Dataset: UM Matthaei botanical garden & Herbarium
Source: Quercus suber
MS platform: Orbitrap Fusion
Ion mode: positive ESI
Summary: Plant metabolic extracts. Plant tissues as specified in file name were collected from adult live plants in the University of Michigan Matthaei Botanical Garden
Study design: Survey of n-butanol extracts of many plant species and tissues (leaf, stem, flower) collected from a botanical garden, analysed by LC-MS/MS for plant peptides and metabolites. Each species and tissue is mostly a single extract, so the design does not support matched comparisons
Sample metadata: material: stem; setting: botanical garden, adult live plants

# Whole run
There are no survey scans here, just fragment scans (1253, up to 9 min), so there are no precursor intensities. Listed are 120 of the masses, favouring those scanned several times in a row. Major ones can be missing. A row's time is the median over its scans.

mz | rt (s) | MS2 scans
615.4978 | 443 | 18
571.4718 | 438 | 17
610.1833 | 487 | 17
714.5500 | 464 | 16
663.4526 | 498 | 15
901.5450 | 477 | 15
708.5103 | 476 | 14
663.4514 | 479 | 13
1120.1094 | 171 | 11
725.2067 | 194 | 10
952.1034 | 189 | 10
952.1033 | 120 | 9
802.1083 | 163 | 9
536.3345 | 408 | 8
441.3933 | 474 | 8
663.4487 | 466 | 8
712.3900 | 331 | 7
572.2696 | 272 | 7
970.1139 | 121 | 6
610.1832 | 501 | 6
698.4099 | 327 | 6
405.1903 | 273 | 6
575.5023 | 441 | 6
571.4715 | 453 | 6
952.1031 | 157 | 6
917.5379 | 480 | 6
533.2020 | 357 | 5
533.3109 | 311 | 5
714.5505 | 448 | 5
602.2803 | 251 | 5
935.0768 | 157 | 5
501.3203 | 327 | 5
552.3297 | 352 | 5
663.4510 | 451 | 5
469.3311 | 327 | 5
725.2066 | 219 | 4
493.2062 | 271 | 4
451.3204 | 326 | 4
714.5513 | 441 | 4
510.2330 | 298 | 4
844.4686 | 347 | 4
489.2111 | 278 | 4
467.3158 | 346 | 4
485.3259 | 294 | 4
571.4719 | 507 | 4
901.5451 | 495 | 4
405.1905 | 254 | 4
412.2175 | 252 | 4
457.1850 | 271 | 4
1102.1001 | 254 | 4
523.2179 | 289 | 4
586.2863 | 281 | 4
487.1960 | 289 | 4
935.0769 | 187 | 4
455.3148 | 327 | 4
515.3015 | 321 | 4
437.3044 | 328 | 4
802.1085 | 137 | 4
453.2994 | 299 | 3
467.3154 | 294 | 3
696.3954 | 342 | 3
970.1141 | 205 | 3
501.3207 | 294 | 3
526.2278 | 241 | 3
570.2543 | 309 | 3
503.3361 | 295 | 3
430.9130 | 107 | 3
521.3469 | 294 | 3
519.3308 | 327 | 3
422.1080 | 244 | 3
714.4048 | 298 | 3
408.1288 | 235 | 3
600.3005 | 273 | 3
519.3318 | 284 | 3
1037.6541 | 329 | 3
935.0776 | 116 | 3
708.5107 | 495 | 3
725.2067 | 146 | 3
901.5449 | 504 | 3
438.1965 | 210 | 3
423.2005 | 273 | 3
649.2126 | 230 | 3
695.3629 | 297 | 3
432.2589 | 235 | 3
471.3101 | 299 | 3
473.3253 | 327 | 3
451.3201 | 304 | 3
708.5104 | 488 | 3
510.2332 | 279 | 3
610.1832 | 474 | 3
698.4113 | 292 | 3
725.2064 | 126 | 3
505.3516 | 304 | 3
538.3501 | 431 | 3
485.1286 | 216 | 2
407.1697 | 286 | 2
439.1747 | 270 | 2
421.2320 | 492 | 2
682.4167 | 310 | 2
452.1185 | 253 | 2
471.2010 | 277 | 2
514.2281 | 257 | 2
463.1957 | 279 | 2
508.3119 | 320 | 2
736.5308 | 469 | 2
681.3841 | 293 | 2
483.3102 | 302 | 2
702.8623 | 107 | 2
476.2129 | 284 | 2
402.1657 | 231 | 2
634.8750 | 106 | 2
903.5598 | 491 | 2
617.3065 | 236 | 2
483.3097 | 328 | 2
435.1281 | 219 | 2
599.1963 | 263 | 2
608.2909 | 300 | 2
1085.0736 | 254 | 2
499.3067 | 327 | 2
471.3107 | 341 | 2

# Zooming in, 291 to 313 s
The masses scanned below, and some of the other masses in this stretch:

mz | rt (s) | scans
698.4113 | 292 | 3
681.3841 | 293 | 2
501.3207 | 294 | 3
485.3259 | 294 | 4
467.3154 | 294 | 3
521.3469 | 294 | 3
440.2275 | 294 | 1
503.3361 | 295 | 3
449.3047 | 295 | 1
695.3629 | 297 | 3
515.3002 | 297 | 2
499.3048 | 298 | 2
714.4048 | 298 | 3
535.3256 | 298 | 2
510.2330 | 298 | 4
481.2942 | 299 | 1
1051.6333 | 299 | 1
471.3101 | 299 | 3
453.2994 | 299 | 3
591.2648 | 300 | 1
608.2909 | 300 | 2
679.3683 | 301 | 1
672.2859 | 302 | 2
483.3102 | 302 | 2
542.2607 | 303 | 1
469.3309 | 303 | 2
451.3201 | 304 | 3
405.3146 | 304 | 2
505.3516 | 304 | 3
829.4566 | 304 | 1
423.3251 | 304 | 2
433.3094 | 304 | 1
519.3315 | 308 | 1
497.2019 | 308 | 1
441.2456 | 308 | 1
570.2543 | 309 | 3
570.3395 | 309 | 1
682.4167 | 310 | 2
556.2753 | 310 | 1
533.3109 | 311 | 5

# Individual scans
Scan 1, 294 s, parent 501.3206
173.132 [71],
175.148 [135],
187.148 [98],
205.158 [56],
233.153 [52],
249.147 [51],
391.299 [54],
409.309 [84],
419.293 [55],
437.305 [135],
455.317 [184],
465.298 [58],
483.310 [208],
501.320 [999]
Ion C30H45O6+, likely [M+H]+ of C30H44O6; structure open.
Peak formulas, by exact mass:
501.320 precursor
483.310 C30H43O5+ loss of H2O
465.298 C30H41O4+ loss of 2 H2O
437.305 C29H41O3+ loss of CH2O2 + H2O
419.293 C29H39O2+
409.309 C28H41O2+ loss of C2H4O4
391.299 C28H39O+
249.147 C15H21O3+
233.153 C15H21O2+
205.158 C14H21O+
187.148 C14H19+
175.148 C13H19+
173.132 C13H17+
Chance of each structure for C30H44O6 [M+H]+:
Diospyric acid a, C=C1CCC2(C(=O)O)CCC3(C)C(=CCC4C5(C)CCC(O)C(C)(C(=O)O)C5CCC43C)C2C1(C)O (7%)
CC1=C(C)C2C3=CCC4C5(C)CC(O)C(O)C(C)(C(=O)O)C5CCC4(C)C3(C)CCC2C(C(=O)O)C1 (3%)
something else (90%)

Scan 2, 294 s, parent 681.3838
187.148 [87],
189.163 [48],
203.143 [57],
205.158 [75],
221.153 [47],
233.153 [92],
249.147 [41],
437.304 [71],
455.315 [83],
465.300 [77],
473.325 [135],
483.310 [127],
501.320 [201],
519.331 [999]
[M+H]+ of C36H56O12; a weak lead is CC1(C)CCC2(C(=O)OC3OC(CO)C(O)C(O)C3O)CCC3(C)C(=CC(=O)C4C5(C)CC(O)C(O)C(C)(CO)C5CCC43C)C2C1O or something close to it.
Peak formulas, by exact mass:
519.331 C30H47O7+
501.320 C30H45O6+
483.310 C30H43O5+
473.325 C29H45O5+
455.315 C29H43O4+
437.304 C29H41O3+
233.153 C15H21O2+
221.153 C14H21O2+
205.158 C14H21O+
203.143 C14H19O+
189.163 C14H21+
187.148 C14H19+
Chance of each structure for C36H56O12 [M+H]+:
CC1(C)CCC2(C(=O)OC3OC(CO)C(O)C(O)C3O)CCC3(C)C(=CC(=O)C4C5(C)CC(O)C(O)C(C)(CO)C5CCC43C)C2C1O (28%)
Suavissimoside R1, CC1CCC2(C(=O)OC3OC(CO)C(O)C(O)C3O)CCC3(C)C(=CCC4C5(C)CC(O)C(O)C(C)(C(=O)O)C5CCC43C)C2C1(C)O (4%)
something else (68%)

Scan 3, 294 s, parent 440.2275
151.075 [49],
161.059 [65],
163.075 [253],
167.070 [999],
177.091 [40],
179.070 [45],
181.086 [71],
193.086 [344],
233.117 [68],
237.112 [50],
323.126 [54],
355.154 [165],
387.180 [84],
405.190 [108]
Tentatively 5,5'-Dimethoxysecoisolariciresinol, COc1cc(CC(CO)C(CO)Cc2cc(OC)c(O)c(OC)c2)cc(OC)c1O (C22H30O8, [M+NH4]+).
Peak formulas, by exact mass:
405.190 C22H29O7+ loss of H2O + NH3
387.180 C22H27O6+ loss of 2 H2O + NH3
355.154 C21H23O5+
323.126 C20H19O4+
237.112 C13H17O4+
233.117 C14H17O3+
193.086 C11H13O3+
181.086 C10H13O3+
179.070 C10H11O3+
167.070 C9H11O3+
163.075 C10H11O2+
161.059 C10H9O2+
151.075 C9H11O2+
Chance of each structure for C22H30O8 [M+NH4]+:
5,5'-Dimethoxysecoisolariciresinol, COc1cc(CC(CO)C(CO)Cc2cc(OC)c(O)c(OC)c2)cc(OC)c1O (54%)
something else (46%)

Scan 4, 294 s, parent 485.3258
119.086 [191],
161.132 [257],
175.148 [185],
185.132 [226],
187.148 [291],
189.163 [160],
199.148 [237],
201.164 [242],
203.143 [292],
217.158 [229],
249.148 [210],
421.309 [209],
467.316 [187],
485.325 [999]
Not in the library, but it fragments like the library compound (C=C(C)C1CCC2(C(=O)O)CCC3(C)C(CCC4C5(C)CCC(=O)C(C)(C)C5C(O)CC43C)C12) offset by +13.9793 = +O -H2. 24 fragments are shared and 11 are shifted. That gives C30H44O5 ([M+H]+). The formula is firmer than the structure.
Peak formulas, by exact mass:
485.325 precursor
467.316 C30H43O4+ loss of H2O
421.309 C29H41O2+ loss of CH2O2 + H2O
217.158 C15H21O+
203.143 C14H19O+
201.164 C15H21+
199.148 C15H19+
189.163 C14H21+
187.148 C14H19+
185.132 C14H17+
175.148 C13H19+
161.132 C12H17+
119.086 C9H11+

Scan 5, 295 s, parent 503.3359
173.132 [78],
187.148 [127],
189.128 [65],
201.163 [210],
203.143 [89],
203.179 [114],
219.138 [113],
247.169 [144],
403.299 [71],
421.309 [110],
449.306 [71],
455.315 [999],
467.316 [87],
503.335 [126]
The ion is C30H47O6+.
Peak formulas, by exact mass:
503.335 precursor
467.316 C30H43O4+ loss of 2 H2O
455.315 C29H43O4+ loss of CH4O2
449.306 C30H41O3+ loss of 3 H2O
421.309 C29H41O2+
403.299 C29H39O+
247.169 C16H23O2+
219.138 C14H19O2+
203.179 C15H23+
203.143 C14H19O+
201.163 C15H21+
189.128 C13H17O+
187.148 C14H19+
173.132 C13H17+

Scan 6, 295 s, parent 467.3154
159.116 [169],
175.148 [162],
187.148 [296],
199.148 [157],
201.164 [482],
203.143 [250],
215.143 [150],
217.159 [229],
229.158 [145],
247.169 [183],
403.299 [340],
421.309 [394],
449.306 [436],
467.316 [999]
Elutes with scan 4, and the two masses fit one molecule, C30H44O5, as [M+H]+ there and [M+H-H2O]+ here. That would make the ion C30H43O4+.
Peak formulas, by exact mass:
467.316 precursor
449.306 C30H41O3+ loss of H2O
421.309 C29H41O2+ loss of CH2O2
403.299 C29H39O+ loss of CH2O2 + H2O
247.169 C16H23O2+
229.158 C16H21O+
217.159 C15H21O+
215.143 C15H19O+
203.143 C14H19O+
201.164 C15H21+
199.148 C15H19+
187.148 C14H19+
175.148 C13H19+
159.116 C12H15+

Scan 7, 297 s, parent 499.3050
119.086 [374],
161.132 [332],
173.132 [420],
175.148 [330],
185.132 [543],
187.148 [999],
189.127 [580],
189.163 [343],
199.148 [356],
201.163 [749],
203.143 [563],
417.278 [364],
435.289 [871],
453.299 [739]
The ion is C30H43O6+.
Peak formulas, by exact mass:
453.299 C29H41O4+ loss of CH2O2
435.289 C29H39O3+ loss of CH2O2 + H2O
417.278 C29H37O2+
203.143 C14H19O+
201.163 C15H21+
199.148 C15H19+
189.163 C14H21+
189.127 C13H17O+
187.148 C14H19+
185.132 C14H17+
175.148 C13H19+
173.132 C13H17+
161.132 C12H17+
119.086 C9H11+

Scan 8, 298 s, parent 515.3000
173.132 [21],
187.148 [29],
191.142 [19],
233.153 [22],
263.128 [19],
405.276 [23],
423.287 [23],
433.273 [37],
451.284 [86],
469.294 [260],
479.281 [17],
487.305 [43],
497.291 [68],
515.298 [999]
The ion is C30H43O7+.
Peak formulas, by exact mass:
515.298 precursor
497.291 C30H41O6+ loss of H2O
487.305 C29H43O6+ loss of CO
469.294 C29H41O5+ loss of CH2O2
451.284 C29H39O4+ loss of CH2O2 + H2O
433.273 C29H37O3+
263.128 C15H19O4+
233.153 C15H21O2+
191.142 C13H19O+
187.148 C14H19+
173.132 C13H17+

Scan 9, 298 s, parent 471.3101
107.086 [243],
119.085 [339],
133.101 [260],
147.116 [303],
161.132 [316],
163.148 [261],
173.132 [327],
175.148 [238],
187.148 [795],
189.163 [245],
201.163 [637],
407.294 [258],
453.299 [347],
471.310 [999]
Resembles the [M+H-H2O]+ spectrum of Arjungenin (CC1(C)CCC2(C(=O)O)CCC3(C)C(=CCC4C5(C)CC(O)C(O)C(C)(CO)C5CCC43C)C2C1O, m/z 487.3418); the precursor differs by -CH4. 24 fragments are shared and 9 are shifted. Ion formula C29H43O5+. The link is tentative.
Peak formulas, by exact mass:
471.310 precursor
453.299 C29H41O4+ loss of H2O
201.163 C15H21+
189.163 C14H21+
187.148 C14H19+
175.148 C13H19+
173.132 C13H17+
163.148 C12H19+
161.132 C12H17+
147.116 C11H15+
133.101 C10H13+
119.085 C9H11+
107.086 C8H11+

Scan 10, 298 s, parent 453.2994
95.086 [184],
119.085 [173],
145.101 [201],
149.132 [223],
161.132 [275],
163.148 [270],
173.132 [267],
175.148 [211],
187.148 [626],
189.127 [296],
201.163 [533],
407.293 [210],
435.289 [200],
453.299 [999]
The ion is C29H41O4+.
Peak formulas, by exact mass:
453.299 precursor
435.289 C29H39O3+ loss of H2O
407.293 C28H39O2+ loss of CH2O2
201.163 C15H21+
189.127 C13H17O+
187.148 C14H19+
175.148 C13H19+
173.132 C13H17+
163.148 C12H19+
161.132 C12H17+
149.132 C11H17+
145.101 C11H13+
119.085 C9H11+
95.086 C7H11+

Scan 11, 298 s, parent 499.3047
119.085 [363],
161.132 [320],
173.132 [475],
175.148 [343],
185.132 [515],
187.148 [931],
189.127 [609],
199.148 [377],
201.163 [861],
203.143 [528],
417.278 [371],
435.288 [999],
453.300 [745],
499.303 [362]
The ion is C30H43O6+.
Peak formulas, by exact mass:
499.303 precursor
453.300 C29H41O4+ loss of CH2O2
435.288 C29H39O3+ loss of CH2O2 + H2O
417.278 C29H37O2+
203.143 C14H19O+
201.163 C15H21+
199.148 C15H19+
189.127 C13H17O+
187.148 C14H19+
185.132 C14H17+
175.148 C13H19+
173.132 C13H17+
161.132 C12H17+
119.085 C9H11+

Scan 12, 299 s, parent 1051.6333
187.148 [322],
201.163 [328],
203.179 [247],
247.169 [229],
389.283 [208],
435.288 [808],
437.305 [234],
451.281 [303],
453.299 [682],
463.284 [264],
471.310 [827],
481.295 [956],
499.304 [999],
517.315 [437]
Ion formula probably C60H91O15+. Another ion of the same compound would help confirm this.
Peak formulas, by exact mass:
517.315 C30H45O7+
499.304 C30H43O6+
481.295 C30H41O5+
471.310 C29H43O5+
463.284 C30H39O4+
453.299 C29H41O4+
437.305 C29H41O3+
435.288 C29H39O3+
389.283 C28H37O+
247.169 C16H23O2+
203.179 C15H23+
201.163 C15H21+
187.148 C14H19+

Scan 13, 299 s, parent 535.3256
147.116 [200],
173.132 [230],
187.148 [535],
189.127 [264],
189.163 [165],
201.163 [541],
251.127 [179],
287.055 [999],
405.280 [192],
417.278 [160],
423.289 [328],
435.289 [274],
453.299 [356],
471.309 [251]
The ion is C30H47O8+.
Peak formulas, by exact mass:
471.309 C29H43O5+ loss of CH2O2 + H2O
453.299 C29H41O4+
435.289 C29H39O3+
423.289 C28H39O3+
417.278 C29H37O2+
287.055 C15H11O6+
251.127 C14H19O4+
201.163 C15H21+
189.163 C14H21+
189.127 C13H17O+
187.148 C14H19+
173.132 C13H17+
147.116 C11H15+

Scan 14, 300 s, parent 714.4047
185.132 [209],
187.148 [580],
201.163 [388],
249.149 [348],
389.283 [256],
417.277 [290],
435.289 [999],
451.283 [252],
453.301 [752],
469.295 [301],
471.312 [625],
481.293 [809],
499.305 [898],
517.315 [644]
The ion is C36H60NO13+.

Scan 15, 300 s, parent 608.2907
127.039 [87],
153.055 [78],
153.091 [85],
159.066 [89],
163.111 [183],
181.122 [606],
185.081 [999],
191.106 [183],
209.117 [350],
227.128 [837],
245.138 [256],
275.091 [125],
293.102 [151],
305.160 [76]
Ion C27H46NO14+, likely [M+NH4]+ of C27H42O14; structure open. A better scan would help confirm this.
Peak formulas, by exact mass:
305.160 C14H25O7+
293.102 C15H17O6+
275.091 C15H15O5+
245.138 C12H21O5+
227.128 C12H19O4+
209.117 C12H17O3+
191.106 C12H15O2+
185.081 C9H13O4+
181.122 C11H17O2+
163.111 C11H15O+
159.066 C7H11O4+
153.091 C9H13O2+
153.055 C8H9O3+
127.039 C6H7O3+

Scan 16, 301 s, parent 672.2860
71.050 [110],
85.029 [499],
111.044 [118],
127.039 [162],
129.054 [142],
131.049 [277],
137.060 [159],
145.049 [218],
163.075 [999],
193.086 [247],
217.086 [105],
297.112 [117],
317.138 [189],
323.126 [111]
Ion C31H46NO15+, likely [M+NH4]+ of C31H42O15; structure open.
Peak formulas, by exact mass:
317.138 C18H21O5+
297.112 C18H17O4+
217.086 C13H13O3+
193.086 C11H13O3+
163.075 C10H11O2+
145.049 C6H9O4+
137.060 C8H9O2+
131.049 C9H7O+
129.054 C6H9O3+
127.039 C6H7O3+
111.044 C6H7O2+
85.029 C4H5O2+
71.050 C4H7O+

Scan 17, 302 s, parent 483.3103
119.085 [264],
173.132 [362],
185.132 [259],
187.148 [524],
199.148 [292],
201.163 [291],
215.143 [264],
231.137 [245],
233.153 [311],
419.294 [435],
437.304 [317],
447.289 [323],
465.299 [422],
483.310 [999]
The ion is C30H43O5+.
Peak formulas, by exact mass:
483.310 precursor
465.299 C30H41O4+ loss of H2O
447.289 C30H39O3+ loss of 2 H2O
437.304 C29H41O3+ loss of CH2O2
419.294 C29H39O2+ loss of CH2O2 + H2O
233.153 C15H21O2+
231.137 C15H19O2+
215.143 C15H19O+
201.163 C15H21+
199.148 C15H19+
187.148 C14H19+
185.132 C14H17+
173.132 C13H17+
119.085 C9H11+

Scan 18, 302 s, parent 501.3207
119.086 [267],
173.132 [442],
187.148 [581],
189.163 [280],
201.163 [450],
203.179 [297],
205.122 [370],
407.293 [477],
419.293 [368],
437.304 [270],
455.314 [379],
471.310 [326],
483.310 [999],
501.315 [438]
The ion is C30H45O6+.
Peak formulas, by exact mass:
501.315 precursor
483.310 C30H43O5+ loss of H2O
471.310 C29H43O5+ loss of CH2O
455.314 C29H43O4+ loss of CH2O2
437.304 C29H41O3+ loss of CH2O2 + H2O
419.293 C29H39O2+
407.293 C28H39O2+ loss of C2H6O4
205.122 C13H17O2+
203.179 C15H23+
201.163 C15H21+
189.163 C14H21+
187.148 C14H19+
173.132 C13H17+
119.086 C9H11+

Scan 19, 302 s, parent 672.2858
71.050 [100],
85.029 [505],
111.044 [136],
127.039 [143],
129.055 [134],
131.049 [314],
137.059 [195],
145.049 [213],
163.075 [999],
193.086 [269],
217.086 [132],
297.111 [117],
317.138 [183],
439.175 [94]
Ion C31H46NO15+, likely [M+NH4]+ of C31H42O15; structure open.
Peak formulas, by exact mass:
317.138 C18H21O5+
297.111 C18H17O4+
217.086 C13H13O3+
193.086 C11H13O3+
163.075 C10H11O2+
145.049 C6H9O4+
137.059 C8H9O2+
131.049 C9H7O+
129.055 C6H9O3+
127.039 C6H7O3+
111.044 C6H7O2+
85.029 C4H5O2+
71.050 C4H7O+

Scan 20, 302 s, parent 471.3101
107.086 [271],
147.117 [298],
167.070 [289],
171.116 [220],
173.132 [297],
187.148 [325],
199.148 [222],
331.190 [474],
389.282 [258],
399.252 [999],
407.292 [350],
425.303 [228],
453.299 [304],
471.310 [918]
The ion is C29H43O5+.
Peak formulas, by exact mass:
471.310 precursor
453.299 C29H41O4+ loss of H2O
425.303 C28H41O3+ loss of CH2O2
399.252 C25H35O4+ loss of C4H8O
389.282 C28H37O+
331.190 C20H27O4+
199.148 C15H19+
187.148 C14H19+
173.132 C13H17+
171.116 C13H15+
167.070 C9H11O3+
147.117 C11H15+
107.086 C8H11+

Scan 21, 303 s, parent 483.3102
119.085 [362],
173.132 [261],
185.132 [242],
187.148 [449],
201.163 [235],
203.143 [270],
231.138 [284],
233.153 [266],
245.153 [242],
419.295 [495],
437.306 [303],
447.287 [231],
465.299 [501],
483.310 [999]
The ion is C30H43O5+.
Peak formulas, by exact mass:
483.310 precursor
465.299 C30H41O4+ loss of H2O
447.287 C30H39O3+ loss of 2 H2O
419.295 C29H39O2+ loss of CH2O2 + H2O
245.153 C16H21O2+
233.153 C15H21O2+
231.138 C15H19O2+
203.143 C14H19O+
201.163 C15H21+
187.148 C14H19+
185.132 C14H17+
173.132 C13H17+
119.085 C9H11+

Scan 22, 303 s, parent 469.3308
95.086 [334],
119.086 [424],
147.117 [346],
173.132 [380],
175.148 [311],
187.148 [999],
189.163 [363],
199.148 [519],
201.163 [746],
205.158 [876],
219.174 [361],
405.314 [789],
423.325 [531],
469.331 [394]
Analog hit: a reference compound | C=C(C)C1CCC2(C(=O)O)CCC3(C)C(CCC4C5(C)CCC(=O)C(C)(C)C5C(O)CC43C)C12 | [M+H]+ | delta -2.0157 | -H2. 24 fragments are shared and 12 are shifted. Formula C30H44O4, [M+H]+. Most simply two fewer hydrogens (one more ring or double bond), position undetermined. The scaffold is a hypothesis.
Peak formulas, by exact mass:
469.331 precursor
405.314 C29H41O+ loss of CH2O2 + H2O
219.174 C15H23O+
205.158 C14H21O+
201.163 C15H21+
199.148 C15H19+
189.163 C14H21+
187.148 C14H19+
175.148 C13H19+
173.132 C13H17+
147.117 C11H15+
119.086 C9H11+
95.086 C7H11+

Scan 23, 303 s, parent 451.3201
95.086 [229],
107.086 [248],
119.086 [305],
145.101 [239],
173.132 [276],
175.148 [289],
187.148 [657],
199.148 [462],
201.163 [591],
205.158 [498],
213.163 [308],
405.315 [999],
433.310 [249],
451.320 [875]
Elutes with scan 22, and together they fit one molecule, C30H44O4, as [M+H]+ there and [M+H-H2O]+ here. The ion is then C30H43O3+.
Peak formulas, by exact mass:
451.320 precursor
433.310 C30H41O2+ loss of H2O
405.315 C29H41O+ loss of CH2O2
213.163 C16H21+
205.158 C14H21O+
201.163 C15H21+
199.148 C15H19+
187.148 C14H19+
175.148 C13H19+
173.132 C13H17+
145.101 C11H13+
119.086 C9H11+
107.086 C8H11+
95.086 C7H11+

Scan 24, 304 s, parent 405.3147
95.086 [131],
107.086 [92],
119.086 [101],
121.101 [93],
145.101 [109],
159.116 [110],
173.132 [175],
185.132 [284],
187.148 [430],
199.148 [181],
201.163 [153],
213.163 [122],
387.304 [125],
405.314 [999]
Ion formula probably C29H41O+.
Peak formulas, by exact mass:
405.314 precursor
387.304 C29H39+ loss of H2O
213.163 C16H21+
201.163 C15H21+
199.148 C15H19+
187.148 C14H19+
185.132 C14H17+
173.132 C13H17+
159.116 C12H15+
145.101 C11H13+
121.101 C9H13+
119.086 C9H11+
107.086 C8H11+
95.086 C7H11+

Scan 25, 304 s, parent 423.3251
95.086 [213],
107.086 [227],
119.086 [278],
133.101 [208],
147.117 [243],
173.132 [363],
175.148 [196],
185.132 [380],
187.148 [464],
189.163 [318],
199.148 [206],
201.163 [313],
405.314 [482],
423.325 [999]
The ion is C29H43O2+.
Peak formulas, by exact mass:
423.325 precursor
405.314 C29H41O+ loss of H2O
201.163 C15H21+
199.148 C15H19+
189.163 C14H21+
187.148 C14H19+
185.132 C14H17+
175.148 C13H19+
173.132 C13H17+
147.117 C11H15+
133.101 C10H13+
119.086 C9H11+
107.086 C8H11+
95.086 C7H11+

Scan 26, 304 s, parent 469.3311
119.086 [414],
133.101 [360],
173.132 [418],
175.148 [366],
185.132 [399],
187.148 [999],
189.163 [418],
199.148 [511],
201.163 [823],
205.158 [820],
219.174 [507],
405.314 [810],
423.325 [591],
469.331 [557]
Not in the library, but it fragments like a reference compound (C=C(C)C1CCC2(C(=O)O)CCC3(C)C(CCC4C5(C)CCC(=O)C(C)(C)C5C(O)CC43C)C12) offset by -2.0157 = -H2. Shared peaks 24, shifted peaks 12. Likely C30H44O4, observed as [M+H]+. Probably two fewer hydrogens (one more ring or double bond); the site is not known. Treat the relationship as a lead only.
Peak formulas, by exact mass:
469.331 precursor
405.314 C29H41O+ loss of CH2O2 + H2O
219.174 C15H23O+
205.158 C14H21O+
201.163 C15H21+
199.148 C15H19+
189.163 C14H21+
187.148 C14H19+
185.132 C14H17+
175.148 C13H19+
173.132 C13H17+
133.101 C10H13+
119.086 C9H11+

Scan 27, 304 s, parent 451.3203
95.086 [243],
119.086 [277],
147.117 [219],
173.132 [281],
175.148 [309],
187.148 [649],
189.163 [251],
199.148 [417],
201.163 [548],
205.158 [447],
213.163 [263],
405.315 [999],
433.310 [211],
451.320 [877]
Appears at about the same time as scan 22, and the two masses fit one molecule, C30H44O4, as [M+H]+ there and [M+H-H2O]+ here. So this ion is probably C30H43O3+.
Peak formulas, by exact mass:
451.320 precursor
433.310 C30H41O2+ loss of H2O
405.315 C29H41O+ loss of CH2O2
213.163 C16H21+
205.158 C14H21O+
201.163 C15H21+
199.148 C15H19+
189.163 C14H21+
187.148 C14H19+
175.148 C13H19+
173.132 C13H17+
147.117 C11H15+
119.086 C9H11+
95.086 C7H11+

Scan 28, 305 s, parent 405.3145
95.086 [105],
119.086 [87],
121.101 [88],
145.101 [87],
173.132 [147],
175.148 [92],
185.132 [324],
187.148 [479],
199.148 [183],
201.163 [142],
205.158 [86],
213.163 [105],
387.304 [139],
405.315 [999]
Ion formula probably C29H41O+.
Peak formulas, by exact mass:
405.315 precursor
387.304 C29H39+ loss of H2O
213.163 C16H21+
205.158 C14H21O+
201.163 C15H21+
199.148 C15H19+
187.148 C14H19+
185.132 C14H17+
175.148 C13H19+
173.132 C13H17+
145.101 C11H13+
121.101 C9H13+
119.086 C9H11+
95.086 C7H11+

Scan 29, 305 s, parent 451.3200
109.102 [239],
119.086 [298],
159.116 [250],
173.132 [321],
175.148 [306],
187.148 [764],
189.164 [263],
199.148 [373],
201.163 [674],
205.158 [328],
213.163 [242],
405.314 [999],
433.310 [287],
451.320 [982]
Comes out with scan 22, and the two masses fit one molecule, C30H44O4, as [M+H]+ there and [M+H-H2O]+ here. So this ion is probably C30H43O3+.
Peak formulas, by exact mass:
451.320 precursor
433.310 C30H41O2+ loss of H2O
405.314 C29H41O+ loss of CH2O2
213.163 C16H21+
205.158 C14H21O+
201.163 C15H21+
199.148 C15H19+
189.164 C14H21+
187.148 C14H19+
175.148 C13H19+
173.132 C13H17+
159.116 C12H15+
119.086 C9H11+
109.102 C8H13+

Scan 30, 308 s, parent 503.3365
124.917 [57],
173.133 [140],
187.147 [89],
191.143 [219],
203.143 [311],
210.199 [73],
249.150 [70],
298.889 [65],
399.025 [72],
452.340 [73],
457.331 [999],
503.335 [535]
The ion is C30H47O6+.
Peak formulas, by exact mass:
503.335 precursor
457.331 C29H45O4+ loss of CH2O2
203.143 C14H19O+
191.143 C13H19O+
187.147 C14H19+
173.133 C13H17+
Chance of each structure for C30H46O6 [M+H]+:
CC1CCC2(C(=O)O)CCC3(C(=O)O)C(=CCC4C5(C)CC(O)C(O)C(C)(C)C5CCC43C)C2C1C (14%)
something else (86%)

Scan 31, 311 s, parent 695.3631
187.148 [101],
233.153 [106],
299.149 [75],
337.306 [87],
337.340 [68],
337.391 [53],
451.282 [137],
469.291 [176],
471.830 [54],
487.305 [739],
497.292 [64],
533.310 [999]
Ion C36H55O13+, likely [M+H]+ of C36H54O13; structure open.
Peak formulas, by exact mass:
533.310 C30H45O8+
487.305 C29H43O6+
299.149 C15H23O6+
233.153 C15H21O2+
187.148 C14H19+

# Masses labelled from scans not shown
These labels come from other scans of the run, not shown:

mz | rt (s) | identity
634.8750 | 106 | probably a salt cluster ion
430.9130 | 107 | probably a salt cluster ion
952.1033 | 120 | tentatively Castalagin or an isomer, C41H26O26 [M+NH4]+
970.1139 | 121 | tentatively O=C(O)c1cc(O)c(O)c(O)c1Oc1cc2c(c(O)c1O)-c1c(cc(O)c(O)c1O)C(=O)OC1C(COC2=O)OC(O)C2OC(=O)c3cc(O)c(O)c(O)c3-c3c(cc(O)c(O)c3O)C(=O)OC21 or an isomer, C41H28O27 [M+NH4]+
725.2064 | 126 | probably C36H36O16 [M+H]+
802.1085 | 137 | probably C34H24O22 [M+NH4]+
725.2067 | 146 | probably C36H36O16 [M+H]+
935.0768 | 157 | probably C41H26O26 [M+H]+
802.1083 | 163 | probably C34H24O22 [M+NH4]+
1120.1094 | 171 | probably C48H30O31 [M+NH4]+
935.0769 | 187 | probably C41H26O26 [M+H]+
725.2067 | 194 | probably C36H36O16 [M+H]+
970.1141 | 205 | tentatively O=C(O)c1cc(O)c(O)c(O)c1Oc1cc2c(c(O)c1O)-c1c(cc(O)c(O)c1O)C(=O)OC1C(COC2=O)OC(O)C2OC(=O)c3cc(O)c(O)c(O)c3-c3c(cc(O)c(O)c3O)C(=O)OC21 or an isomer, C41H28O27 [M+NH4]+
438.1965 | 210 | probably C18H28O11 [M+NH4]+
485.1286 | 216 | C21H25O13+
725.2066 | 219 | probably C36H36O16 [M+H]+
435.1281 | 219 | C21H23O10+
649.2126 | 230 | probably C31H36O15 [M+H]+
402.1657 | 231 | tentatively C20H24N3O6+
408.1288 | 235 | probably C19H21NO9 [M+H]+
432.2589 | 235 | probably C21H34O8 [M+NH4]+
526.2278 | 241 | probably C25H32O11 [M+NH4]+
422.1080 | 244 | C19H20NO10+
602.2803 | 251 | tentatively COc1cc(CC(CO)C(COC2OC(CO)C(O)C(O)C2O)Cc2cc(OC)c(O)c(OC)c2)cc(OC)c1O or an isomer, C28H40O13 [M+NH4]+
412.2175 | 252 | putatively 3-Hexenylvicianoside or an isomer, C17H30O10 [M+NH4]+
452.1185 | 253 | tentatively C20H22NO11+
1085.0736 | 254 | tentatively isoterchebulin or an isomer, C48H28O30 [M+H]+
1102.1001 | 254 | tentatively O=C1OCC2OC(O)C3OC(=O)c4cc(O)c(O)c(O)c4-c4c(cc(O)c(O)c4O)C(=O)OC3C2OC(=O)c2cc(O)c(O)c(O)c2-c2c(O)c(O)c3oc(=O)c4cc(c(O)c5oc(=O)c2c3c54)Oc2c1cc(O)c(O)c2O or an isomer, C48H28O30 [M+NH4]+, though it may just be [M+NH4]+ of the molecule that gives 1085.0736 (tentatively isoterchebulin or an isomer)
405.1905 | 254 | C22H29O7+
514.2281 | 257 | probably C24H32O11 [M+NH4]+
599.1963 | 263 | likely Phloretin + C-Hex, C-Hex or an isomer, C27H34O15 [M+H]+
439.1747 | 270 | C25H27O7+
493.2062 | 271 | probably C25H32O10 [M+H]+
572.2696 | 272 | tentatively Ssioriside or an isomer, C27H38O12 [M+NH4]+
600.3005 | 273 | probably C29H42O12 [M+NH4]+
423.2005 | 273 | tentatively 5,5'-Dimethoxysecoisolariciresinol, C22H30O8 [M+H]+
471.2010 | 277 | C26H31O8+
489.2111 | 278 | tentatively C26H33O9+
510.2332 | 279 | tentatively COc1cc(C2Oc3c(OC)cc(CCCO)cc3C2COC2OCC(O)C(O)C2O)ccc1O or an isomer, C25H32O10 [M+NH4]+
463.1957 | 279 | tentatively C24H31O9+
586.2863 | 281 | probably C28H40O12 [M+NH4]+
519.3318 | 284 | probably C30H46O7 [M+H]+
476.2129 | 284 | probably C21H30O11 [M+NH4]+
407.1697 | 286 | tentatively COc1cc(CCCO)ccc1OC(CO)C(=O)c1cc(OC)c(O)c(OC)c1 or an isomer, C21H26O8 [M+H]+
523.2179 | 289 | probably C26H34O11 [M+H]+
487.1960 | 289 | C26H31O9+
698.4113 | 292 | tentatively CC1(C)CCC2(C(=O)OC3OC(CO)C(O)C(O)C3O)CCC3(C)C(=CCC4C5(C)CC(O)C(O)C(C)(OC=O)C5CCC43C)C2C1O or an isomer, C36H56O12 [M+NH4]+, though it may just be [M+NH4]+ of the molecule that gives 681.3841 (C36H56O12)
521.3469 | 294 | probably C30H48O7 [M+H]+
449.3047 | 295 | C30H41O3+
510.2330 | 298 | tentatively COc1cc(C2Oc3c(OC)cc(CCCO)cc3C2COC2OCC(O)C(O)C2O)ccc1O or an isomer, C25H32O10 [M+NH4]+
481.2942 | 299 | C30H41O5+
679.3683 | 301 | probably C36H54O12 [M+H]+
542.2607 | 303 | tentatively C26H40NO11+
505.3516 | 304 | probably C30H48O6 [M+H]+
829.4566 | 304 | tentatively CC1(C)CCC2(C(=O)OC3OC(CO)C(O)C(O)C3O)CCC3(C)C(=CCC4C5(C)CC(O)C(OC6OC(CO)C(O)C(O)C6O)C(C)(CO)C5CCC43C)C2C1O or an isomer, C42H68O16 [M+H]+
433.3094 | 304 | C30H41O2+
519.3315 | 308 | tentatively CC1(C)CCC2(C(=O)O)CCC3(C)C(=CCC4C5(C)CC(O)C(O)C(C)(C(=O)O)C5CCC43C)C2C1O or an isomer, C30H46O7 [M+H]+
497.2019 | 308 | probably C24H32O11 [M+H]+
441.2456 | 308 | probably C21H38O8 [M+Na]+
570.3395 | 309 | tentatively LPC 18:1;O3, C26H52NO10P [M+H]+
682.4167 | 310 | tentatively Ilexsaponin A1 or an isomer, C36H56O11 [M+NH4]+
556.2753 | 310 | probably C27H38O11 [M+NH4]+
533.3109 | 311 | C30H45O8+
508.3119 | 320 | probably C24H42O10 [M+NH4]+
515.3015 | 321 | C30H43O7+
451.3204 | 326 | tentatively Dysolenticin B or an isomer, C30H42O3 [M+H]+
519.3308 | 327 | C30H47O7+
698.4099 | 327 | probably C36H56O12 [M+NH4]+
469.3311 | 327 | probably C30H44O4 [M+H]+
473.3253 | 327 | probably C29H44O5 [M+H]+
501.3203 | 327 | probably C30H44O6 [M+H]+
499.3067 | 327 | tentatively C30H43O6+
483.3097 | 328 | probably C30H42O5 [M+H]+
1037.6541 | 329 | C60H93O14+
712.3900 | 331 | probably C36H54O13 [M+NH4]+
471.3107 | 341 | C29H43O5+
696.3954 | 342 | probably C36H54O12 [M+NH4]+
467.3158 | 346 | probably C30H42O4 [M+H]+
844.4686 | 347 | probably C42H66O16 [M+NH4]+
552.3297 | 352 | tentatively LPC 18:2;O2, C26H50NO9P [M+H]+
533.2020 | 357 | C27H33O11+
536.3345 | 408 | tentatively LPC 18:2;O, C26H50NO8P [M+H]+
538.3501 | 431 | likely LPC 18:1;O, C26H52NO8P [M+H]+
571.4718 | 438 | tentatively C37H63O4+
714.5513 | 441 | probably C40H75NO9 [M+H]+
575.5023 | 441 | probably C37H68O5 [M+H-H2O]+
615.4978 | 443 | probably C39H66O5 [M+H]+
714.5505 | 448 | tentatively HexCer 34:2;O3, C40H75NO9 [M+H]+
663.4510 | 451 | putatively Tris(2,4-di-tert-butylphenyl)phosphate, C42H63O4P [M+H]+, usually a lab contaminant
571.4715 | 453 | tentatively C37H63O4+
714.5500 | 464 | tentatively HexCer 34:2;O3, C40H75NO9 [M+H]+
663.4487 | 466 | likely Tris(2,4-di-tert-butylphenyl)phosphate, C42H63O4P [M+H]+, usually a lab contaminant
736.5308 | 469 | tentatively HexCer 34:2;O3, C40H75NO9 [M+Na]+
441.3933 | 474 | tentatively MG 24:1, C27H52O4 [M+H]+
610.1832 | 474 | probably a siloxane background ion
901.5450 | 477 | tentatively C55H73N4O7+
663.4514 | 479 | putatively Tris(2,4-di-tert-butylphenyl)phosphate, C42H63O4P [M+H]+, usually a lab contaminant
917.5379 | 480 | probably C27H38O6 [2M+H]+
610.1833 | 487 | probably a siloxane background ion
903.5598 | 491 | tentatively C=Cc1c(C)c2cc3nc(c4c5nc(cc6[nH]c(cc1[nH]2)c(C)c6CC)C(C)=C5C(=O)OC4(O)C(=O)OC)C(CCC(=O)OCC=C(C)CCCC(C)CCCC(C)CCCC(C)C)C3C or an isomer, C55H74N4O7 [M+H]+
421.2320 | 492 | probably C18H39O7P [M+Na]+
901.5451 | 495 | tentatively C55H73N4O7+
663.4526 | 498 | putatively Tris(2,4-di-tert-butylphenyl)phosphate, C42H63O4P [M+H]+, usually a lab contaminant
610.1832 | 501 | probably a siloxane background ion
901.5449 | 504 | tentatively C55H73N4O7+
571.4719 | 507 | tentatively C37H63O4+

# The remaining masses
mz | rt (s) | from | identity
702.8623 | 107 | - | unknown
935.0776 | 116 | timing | probably [M+H]+ of the molecule that gives 952.1033 (tentatively Castalagin or an isomer)
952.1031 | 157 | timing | probably [M+NH4]+ of the molecule that gives 935.0768 (C41H26O26)
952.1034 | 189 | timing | probably [M+NH4]+ of the molecule that gives 935.0769 (C41H26O26)
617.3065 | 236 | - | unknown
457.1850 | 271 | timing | probably [M+H-2H2O]+ of the molecule that gives 493.2062 (C25H32O10)
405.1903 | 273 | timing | probably [M+H-H2O]+ of the molecule that gives 423.2005 (tentatively 5,5'-Dimethoxysecoisolariciresinol)
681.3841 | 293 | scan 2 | tentatively CC1(C)CCC2(C(=O)OC3OC(CO)C(O)C(O)C3O)CCC3(C)C(=CC(=O)C4C5(C)CC(O)C(O)C(C)(CO)C5CCC43C)C2C1O or an isomer, C36H56O12 [M+H]+
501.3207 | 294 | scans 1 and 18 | probably C30H44O6 [M+H]+
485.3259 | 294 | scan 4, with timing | probably [M+H-2H2O]+ of the molecule that gives 521.3469 (C30H48O7)
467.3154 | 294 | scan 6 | C30H43O4+
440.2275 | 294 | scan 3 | tentatively 5,5'-Dimethoxysecoisolariciresinol, C22H30O8 [M+NH4]+
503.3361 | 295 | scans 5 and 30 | C30H47O6+
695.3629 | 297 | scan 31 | probably C36H54O13 [M+H]+
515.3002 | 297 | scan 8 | C30H43O7+
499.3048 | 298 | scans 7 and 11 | C30H43O6+
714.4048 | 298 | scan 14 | probably C36H60NO13+
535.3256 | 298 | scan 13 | C30H47O8+
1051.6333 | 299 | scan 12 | tentatively C60H91O15+
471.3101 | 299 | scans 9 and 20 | C29H43O5+
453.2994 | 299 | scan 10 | C29H41O4+
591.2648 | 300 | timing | probably [M+H]+ of the molecule that gives 608.2909 (C27H42O14)
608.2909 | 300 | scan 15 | probably C27H42O14 [M+NH4]+
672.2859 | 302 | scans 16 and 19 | probably C31H42O15 [M+NH4]+
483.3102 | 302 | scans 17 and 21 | C30H43O5+
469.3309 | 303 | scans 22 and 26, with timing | probably [M+H-2H2O]+ of the molecule that gives 505.3516 (C30H48O6)
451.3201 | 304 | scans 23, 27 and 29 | C30H43O3+
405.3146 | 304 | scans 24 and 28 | tentatively C29H41O+
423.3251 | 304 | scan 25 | C29H43O2+
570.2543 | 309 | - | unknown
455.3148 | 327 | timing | probably [M+H-H2O]+ of the molecule that gives 473.3253 (C29H44O5)
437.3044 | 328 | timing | probably [M+H-2H2O]+ of the molecule that gives 473.3253 (C29H44O5)
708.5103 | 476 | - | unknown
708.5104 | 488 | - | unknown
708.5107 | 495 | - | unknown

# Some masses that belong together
- At 120 s, 2 masses probably come from one molecule, tentatively Castalagin or an isomer (C41H26O26): 952.1033 [M+NH4]+ and 935.0776 [M+H]+.
- At 157 s, 2 masses probably come from one molecule, C41H26O26: 935.0768 [M+H]+ and 952.1031 [M+NH4]+.
- At 187 s, 2 masses probably come from one molecule, C41H26O26: 935.0769 [M+H]+ and 952.1034 [M+NH4]+.
- At 271 s, 2 masses probably come from one molecule, C25H32O10: 493.2062 [M+H]+ and 457.1850 [M+H-2H2O]+.
- At 273 s, 2 masses probably come from one molecule, tentatively 5,5'-Dimethoxysecoisolariciresinol (C22H30O8): 423.2005 [M+H]+ and 405.1903 [M+H-H2O]+.
- At 294 s, 2 masses probably come from one molecule, C30H48O7: 521.3469 [M+H]+ and 485.3259 [M+H-2H2O]+.
- At 300 s, 2 masses probably come from one molecule, C27H42O14: 608.2909 [M+NH4]+ and 591.2648 [M+H]+.
- At 304 s, 2 masses probably come from one molecule, C30H48O6: 505.3516 [M+H]+ and 469.3309 [M+H-2H2O]+.
- At 327 s, 3 masses probably come from one molecule, C29H44O5: 473.3253 [M+H]+, 455.3148 [M+H-H2O]+ and 437.3044 [M+H-2H2O]+.